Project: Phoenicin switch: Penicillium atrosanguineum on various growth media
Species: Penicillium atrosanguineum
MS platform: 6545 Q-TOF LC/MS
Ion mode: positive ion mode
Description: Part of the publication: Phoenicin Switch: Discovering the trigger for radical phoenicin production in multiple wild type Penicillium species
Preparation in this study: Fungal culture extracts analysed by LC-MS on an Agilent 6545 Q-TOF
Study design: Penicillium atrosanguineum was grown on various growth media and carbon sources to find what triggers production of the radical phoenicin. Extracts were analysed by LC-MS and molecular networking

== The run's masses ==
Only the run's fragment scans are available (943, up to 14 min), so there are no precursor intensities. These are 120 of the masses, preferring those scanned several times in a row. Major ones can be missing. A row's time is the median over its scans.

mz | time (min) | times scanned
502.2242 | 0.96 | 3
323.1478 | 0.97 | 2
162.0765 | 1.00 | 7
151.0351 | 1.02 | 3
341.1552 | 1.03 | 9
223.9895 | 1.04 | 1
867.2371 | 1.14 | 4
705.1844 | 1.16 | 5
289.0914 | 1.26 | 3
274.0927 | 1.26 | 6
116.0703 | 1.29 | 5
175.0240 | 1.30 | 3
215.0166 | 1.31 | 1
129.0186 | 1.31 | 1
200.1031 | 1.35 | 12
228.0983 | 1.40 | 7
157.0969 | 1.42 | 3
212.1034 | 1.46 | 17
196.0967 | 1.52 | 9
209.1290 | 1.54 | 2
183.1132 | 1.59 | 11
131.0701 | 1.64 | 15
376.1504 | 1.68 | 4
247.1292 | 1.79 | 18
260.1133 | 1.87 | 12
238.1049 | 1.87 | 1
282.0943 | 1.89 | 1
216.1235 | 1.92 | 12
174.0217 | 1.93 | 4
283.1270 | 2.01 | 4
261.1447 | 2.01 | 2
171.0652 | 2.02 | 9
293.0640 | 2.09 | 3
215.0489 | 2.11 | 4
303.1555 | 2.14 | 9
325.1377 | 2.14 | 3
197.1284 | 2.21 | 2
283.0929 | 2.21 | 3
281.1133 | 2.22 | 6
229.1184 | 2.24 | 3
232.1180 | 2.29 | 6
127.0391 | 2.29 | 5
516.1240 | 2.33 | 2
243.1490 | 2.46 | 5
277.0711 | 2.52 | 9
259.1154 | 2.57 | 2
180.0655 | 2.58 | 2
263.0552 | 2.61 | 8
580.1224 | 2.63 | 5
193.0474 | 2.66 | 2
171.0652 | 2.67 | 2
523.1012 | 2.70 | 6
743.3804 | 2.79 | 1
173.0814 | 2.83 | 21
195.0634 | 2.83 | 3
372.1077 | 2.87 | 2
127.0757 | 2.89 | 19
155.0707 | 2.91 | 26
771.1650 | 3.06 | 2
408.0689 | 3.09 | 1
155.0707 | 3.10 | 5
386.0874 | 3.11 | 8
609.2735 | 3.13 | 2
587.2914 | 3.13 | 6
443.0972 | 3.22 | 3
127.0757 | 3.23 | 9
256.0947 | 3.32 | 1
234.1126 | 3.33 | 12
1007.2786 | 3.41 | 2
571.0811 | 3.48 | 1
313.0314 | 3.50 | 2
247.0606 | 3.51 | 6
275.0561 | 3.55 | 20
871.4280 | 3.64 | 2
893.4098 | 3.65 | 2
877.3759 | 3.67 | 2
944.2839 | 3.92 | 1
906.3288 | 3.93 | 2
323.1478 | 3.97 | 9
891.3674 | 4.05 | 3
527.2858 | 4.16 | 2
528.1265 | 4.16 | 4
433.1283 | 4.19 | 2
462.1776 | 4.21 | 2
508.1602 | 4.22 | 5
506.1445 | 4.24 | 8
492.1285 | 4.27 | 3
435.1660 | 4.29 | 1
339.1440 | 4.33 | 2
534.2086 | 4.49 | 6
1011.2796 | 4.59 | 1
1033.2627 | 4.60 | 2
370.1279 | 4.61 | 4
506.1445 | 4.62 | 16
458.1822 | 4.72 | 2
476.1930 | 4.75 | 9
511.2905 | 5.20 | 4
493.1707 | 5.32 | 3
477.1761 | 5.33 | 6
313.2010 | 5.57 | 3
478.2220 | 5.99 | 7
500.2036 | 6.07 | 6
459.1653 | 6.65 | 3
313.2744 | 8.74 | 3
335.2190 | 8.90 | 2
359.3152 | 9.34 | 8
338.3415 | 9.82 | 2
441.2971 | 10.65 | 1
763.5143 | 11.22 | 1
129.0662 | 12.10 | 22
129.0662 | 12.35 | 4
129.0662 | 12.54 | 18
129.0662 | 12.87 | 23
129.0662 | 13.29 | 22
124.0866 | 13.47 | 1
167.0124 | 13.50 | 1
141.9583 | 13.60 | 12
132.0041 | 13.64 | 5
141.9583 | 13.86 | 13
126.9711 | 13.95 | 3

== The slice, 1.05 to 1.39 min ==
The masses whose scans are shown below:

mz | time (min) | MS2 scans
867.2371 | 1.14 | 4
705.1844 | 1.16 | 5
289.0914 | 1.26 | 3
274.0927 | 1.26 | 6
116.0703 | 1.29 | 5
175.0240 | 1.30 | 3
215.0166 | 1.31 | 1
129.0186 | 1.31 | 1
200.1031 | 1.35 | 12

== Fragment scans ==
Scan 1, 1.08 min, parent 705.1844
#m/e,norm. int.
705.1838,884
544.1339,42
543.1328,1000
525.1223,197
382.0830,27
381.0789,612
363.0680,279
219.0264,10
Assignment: Likely formula C27H38O20 ([M+Na]+, ion C27H38NaO20+).
Annotated peaks:
  381.0789: C15H18NaO10+
  525.1223: C21H26NaO14+
  705.1838: C27H38NaO20+ precursor

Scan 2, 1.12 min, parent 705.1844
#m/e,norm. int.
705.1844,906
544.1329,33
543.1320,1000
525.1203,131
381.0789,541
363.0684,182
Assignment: Likely formula C27H38O20 ([M+Na]+, ion C27H38NaO20+).
Annotated peaks:
  381.0789: C15H18NaO10+
  525.1203: C21H26NaO14+
  543.1320: C21H28NaO15+
  705.1844: C27H38NaO20+ precursor

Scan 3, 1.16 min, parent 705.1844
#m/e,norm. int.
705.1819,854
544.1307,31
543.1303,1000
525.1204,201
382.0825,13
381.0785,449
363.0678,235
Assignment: Likely formula C27H38O20 ([M+Na]+, ion C27H38NaO20+).
Annotated peaks:
  363.0678: C15H16NaO9+
  381.0785: C15H18NaO10+
  525.1204: C21H26NaO14+
  543.1303: C21H28NaO15+
  705.1819: C27H38NaO20+ precursor

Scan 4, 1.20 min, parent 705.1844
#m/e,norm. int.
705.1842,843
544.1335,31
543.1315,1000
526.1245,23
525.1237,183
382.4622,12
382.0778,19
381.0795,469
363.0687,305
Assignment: Likely formula C27H38O20 ([M+Na]+, ion C27H38NaO20+).
Annotated peaks:
  381.0795: C15H18NaO10+
  543.1315: C21H28NaO15+
  705.1842: C27H38NaO20+ precursor

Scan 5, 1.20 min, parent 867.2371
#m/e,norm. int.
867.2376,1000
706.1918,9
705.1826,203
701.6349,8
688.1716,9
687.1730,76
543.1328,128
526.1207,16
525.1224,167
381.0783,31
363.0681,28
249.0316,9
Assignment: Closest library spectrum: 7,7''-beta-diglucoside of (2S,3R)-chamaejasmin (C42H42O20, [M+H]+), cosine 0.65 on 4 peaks; too weak to name it. Precursor loses C6H10O5 to 705.1826, C6H12O6 to 687.1730, C12H20O10 to 543.1328.

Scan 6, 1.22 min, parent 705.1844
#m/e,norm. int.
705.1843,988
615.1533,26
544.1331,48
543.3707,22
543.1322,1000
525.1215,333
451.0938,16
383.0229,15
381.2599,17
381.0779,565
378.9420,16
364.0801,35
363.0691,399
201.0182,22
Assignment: Composition C27H38NaO20+; not identified further.
Annotated peaks:
  381.0779: C15H18NaO10+
  525.1215: C21H26NaO14+
  543.1322: C21H28NaO15+
  705.1843: C27H38NaO20+ precursor

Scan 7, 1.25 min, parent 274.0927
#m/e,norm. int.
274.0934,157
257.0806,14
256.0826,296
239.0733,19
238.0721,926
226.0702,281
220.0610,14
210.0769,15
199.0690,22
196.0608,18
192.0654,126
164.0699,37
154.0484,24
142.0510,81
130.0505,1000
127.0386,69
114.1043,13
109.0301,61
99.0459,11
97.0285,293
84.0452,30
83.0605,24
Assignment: Composition C11H16NO7+; not identified further. Likely class: Carboxylic acids and derivatives.
Candidates for C11H17NO8 [M+H-H2O]+, with the chance of each:
  N-Fructosyl pyroglutamate, O=C(O)C1CCC(=O)N1CC1(O)OC(CO)C(O)C1O 0.12
  O=C(O)C1CCC(=O)N1CC1(O)OCC(O)C(O)C1O 0.07
  O=C(CN1C(=O)CCC1C(=O)O)C(O)C(O)C(O)CO 0.04
  something else 0.77
Annotated peaks:
  97.0285: C5H5O2+
  127.0386: C6H7O3+
  130.0505: C5H8NO3+
  192.0654: C10H10NO3+
  226.0702: C10H12NO5+ (CH4O2 lost)
  238.0721: C11H12NO5+ (2 H2O lost)
  256.0826: C11H14NO6+ (H2O lost)
  274.0934: C11H16NO7+ precursor

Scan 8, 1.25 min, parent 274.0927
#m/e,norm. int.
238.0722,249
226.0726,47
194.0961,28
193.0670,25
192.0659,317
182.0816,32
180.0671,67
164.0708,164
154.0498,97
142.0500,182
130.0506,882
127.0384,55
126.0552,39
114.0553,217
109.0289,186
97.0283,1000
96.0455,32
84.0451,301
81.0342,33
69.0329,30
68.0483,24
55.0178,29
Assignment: Composition C11H16NO7+; not identified further. Likely class: Carboxylic acids and derivatives.
Candidates for C11H17NO8 [M+H-H2O]+, with the chance of each:
  N-Fructosyl pyroglutamate, O=C(O)C1CCC(=O)N1CC1(O)OC(CO)C(O)C1O 0.12
  O=C(O)C1CCC(=O)N1CC1(O)OCC(O)C(O)C1O 0.07
  O=C(CN1C(=O)CCC1C(=O)O)C(O)C(O)C(O)CO 0.04
  something else 0.77
Annotated peaks:
  84.0451: C4H6NO+
  97.0283: C5H5O2+
  109.0289: C6H5O2+
  114.0553: C5H8NO2+
  127.0384: C6H7O3+
  130.0506: C5H8NO3+
  142.0500: C6H8NO3+
  154.0498: C7H8NO3+
  164.0708: C9H10NO2+
  192.0659: C10H10NO3+
  238.0722: C11H12NO5+ (2 H2O lost)

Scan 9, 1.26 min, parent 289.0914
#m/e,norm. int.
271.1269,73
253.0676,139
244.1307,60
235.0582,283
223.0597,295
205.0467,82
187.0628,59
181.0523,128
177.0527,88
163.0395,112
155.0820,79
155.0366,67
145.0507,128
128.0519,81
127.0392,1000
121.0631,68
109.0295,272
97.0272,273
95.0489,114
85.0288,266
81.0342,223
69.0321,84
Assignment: Composition C12H17O8+; not identified further.
Annotated peaks:
  81.0342: C5H5O+
  85.0288: C4H5O2+
  95.0489: C6H7O+
  97.0272: C5H5O2+
  127.0392: C6H7O3+
  163.0395: C9H7O3+
  223.0597: C11H11O5+
  235.0582: C12H11O5+ (3 H2O lost)

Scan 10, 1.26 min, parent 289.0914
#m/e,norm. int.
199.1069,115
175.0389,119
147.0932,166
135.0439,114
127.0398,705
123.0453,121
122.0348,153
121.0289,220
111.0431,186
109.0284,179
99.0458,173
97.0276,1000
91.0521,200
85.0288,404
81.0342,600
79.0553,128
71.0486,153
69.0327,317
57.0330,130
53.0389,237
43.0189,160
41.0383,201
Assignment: Precursor loses C6H10O5 to 127.0398, C6H12O6 to 109.0284. By mass alone: 127.0398 C6H7O3+, 85.0288 C4H5O2+, 81.0342 C5H5O+, 57.0330 C3H5O+, 53.0389 C4H5+, 41.0383 C3H5+.

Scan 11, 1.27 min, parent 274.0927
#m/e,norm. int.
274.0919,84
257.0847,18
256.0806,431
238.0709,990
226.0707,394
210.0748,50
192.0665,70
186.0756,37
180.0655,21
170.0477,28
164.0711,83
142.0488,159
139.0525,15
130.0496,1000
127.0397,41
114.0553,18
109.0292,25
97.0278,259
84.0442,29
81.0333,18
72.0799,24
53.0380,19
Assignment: Composition C11H16NO7+; not identified further. Likely class: Carboxylic acids and derivatives.
Candidates for C11H17NO8 [M+H-H2O]+, with the chance of each:
  N-Fructosyl pyroglutamate, O=C(O)C1CCC(=O)N1CC1(O)OC(CO)C(O)C1O 0.12
  O=C(O)C1CCC(=O)N1CC1(O)OCC(O)C(O)C1O 0.07
  O=C(CN1C(=O)CCC1C(=O)O)C(O)C(O)C(O)CO 0.04
  something else 0.77
Annotated peaks:
  97.0278: C5H5O2+
  127.0397: C6H7O3+
  130.0496: C5H8NO3+
  142.0488: C6H8NO3+
  164.0711: C9H10NO2+
  192.0665: C10H10NO3+
  210.0748: C10H12NO4+ (CH2O2 + H2O lost)
  226.0707: C10H12NO5+ (CH4O2 lost)
  238.0709: C11H12NO5+ (2 H2O lost)
  256.0806: C11H14NO6+ (H2O lost)
  274.0919: C11H16NO7+ precursor

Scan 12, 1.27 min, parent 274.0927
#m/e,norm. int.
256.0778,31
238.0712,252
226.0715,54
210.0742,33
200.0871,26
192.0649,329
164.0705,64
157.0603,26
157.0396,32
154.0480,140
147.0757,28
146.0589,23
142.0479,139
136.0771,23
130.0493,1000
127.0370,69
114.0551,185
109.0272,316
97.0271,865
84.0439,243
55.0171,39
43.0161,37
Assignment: Composition C11H16NO7+; not identified further. Likely class: Carboxylic acids and derivatives.
Candidates for C11H17NO8 [M+H-H2O]+, with the chance of each:
  N-Fructosyl pyroglutamate, O=C(O)C1CCC(=O)N1CC1(O)OC(CO)C(O)C1O 0.12
  O=C(O)C1CCC(=O)N1CC1(O)OCC(O)C(O)C1O 0.07
  O=C(CN1C(=O)CCC1C(=O)O)C(O)C(O)C(O)CO 0.04
  something else 0.77
Annotated peaks:
  84.0439: C4H6NO+
  109.0272: C6H5O2+
  114.0551: C5H8NO2+
  130.0493: C5H8NO3+
  164.0705: C9H10NO2+
  192.0649: C10H10NO3+
  226.0715: C10H12NO5+ (CH4O2 lost)
  238.0712: C11H12NO5+ (2 H2O lost)

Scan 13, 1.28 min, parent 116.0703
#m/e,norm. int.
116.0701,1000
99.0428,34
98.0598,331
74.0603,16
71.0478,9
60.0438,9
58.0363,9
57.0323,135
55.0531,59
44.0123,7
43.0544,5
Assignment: Composition C5H10NO2+; not identified further.
Annotated peaks:
  55.0531: C4H7+ (CH3NO2 lost)
  57.0323: C3H5O+ (C2H5NO lost)
  74.0603: C3H8NO+ (C2H2O lost)
  98.0598: C5H8NO+ (H2O lost)
  99.0428: C5H7O2+ (NH3 lost)
  116.0701: C5H10NO2+ precursor

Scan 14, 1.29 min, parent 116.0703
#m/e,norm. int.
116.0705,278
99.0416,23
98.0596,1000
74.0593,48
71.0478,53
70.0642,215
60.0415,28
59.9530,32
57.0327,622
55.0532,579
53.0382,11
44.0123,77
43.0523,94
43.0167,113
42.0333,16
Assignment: Composition C5H10NO2+; not identified further.
Annotated peaks:
  44.0123: CH2NO+ (C4H8O lost)
  55.0532: C4H7+ (CH3NO2 lost)
  57.0327: C3H5O+ (C2H5NO lost)
  70.0642: C4H8N+ (CH2O2 lost)
  74.0593: C3H8NO+ (C2H2O lost)
  98.0596: C5H8NO+ (H2O lost)
  116.0705: C5H10NO2+ precursor

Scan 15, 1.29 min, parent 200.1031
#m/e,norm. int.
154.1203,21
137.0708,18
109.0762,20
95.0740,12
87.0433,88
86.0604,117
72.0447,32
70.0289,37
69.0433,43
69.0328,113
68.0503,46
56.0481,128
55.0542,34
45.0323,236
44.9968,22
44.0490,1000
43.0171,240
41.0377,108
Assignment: Tentative composition C8H14N3O3+. A better scan would help confirm this.
Annotated peaks:
  41.0377: C3H5+
  43.0171: C2H3O+
  44.0490: C2H6N+
  68.0503: C4H6N+
  69.0328: C4H5O+
  86.0604: C4H8NO+
  87.0433: C4H7O2+

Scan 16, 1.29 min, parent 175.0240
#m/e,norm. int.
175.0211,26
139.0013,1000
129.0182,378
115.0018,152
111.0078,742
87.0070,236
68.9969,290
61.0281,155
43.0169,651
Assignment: Likely formula C6H6O6 ([M+H]+, ion C6H7O6+).
Annotated peaks:
  43.0169: C2H3O+
  61.0281: C2H5O2+
  68.9969: C3HO2+
  87.0070: C3H3O3+ (C3H4O3 lost)
  111.0078: C5H3O3+ (CH2O2 + H2O lost)
  115.0018: C4H3O4+ (C2H4O2 lost)
  129.0182: C5H5O4+ (CH2O2 lost)

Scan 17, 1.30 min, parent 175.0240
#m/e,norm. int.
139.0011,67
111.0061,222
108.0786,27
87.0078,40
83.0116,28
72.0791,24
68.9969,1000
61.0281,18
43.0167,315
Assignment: Likely formula C6H6O6 ([M+H]+, ion C6H7O6+).
Candidates for C6H6O6 [M+H]+, with the chance of each:
  Aconitic acid, O=C(O)C=C(CC(=O)O)C(=O)O 0.13
  something else 0.87
Annotated peaks:
  43.0167: C2H3O+
  68.9969: C3HO2+

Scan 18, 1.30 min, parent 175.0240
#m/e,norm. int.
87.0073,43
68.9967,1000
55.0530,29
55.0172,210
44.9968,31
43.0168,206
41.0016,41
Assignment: Likely formula C6H6O6 ([M+H]+, ion C6H7O6+). A better scan would help confirm this.
Candidates for C6H6O6 [M+H]+, with the chance of each:
  Aconitic acid, O=C(O)C=C(CC(=O)O)C(=O)O 0.11
  something else 0.89
Annotated peaks:
  41.0016: C2HO+
  43.0168: C2H3O+
  55.0172: C3H3O+
  68.9967: C3HO2+
  87.0073: C3H3O3+ (C3H4O3 lost)

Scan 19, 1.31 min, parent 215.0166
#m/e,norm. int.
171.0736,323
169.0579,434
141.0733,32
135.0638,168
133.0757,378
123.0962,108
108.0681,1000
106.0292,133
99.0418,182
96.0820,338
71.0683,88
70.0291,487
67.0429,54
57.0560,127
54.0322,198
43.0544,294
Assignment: Unassigned.

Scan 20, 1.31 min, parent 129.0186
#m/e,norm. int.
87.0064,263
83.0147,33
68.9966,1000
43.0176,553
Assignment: Composition C5H5O4+; not identified further.
Candidates for C5H4O4 [M+H]+, with the chance of each:
  4,5-dihydroxypyran-2-one, O=c1cc(O)c(O)co1 0.17
  O=c1cc(O)oc(O)c1 (in silico) 0.16
  2-methylidene-1,3-dioxane-4,6-dione, C=C1OC(=O)CC(=O)O1 0.04
  something else 0.63
Annotated peaks:
  43.0176: C2H3O+ (C3H2O3 lost)
  68.9966: C3HO2+ (C2H4O2 lost)

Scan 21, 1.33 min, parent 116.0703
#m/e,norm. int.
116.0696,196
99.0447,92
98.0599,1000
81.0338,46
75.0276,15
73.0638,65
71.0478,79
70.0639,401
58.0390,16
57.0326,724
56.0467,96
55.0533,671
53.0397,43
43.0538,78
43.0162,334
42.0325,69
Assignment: Composition C5H10NO2+; not identified further.
Annotated peaks:
  43.0538: C3H7+ (C2H3NO2 lost)
  55.0533: C4H7+ (CH3NO2 lost)
  57.0326: C3H5O+ (C2H5NO lost)
  70.0639: C4H8N+ (CH2O2 lost)
  73.0638: C4H9O+ (HNCO lost)
  81.0338: C5H5O+ (H2O + NH3 lost)
  98.0599: C5H8NO+ (H2O lost)
  99.0447: C5H7O2+ (NH3 lost)
  116.0696: C5H10NO2+ precursor

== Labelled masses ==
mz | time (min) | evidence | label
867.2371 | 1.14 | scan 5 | unknown
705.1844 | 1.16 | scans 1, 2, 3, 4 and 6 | probably C27H38O20 [M+Na]+
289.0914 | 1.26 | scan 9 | C12H17O8+
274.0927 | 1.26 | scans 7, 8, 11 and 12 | C11H16NO7+
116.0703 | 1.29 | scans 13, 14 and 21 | C5H10NO2+
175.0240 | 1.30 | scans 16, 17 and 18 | probably C6H6O6 [M+H]+
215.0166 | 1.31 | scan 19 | unknown
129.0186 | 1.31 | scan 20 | C5H5O4+
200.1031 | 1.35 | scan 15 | tentatively C8H14N3O3+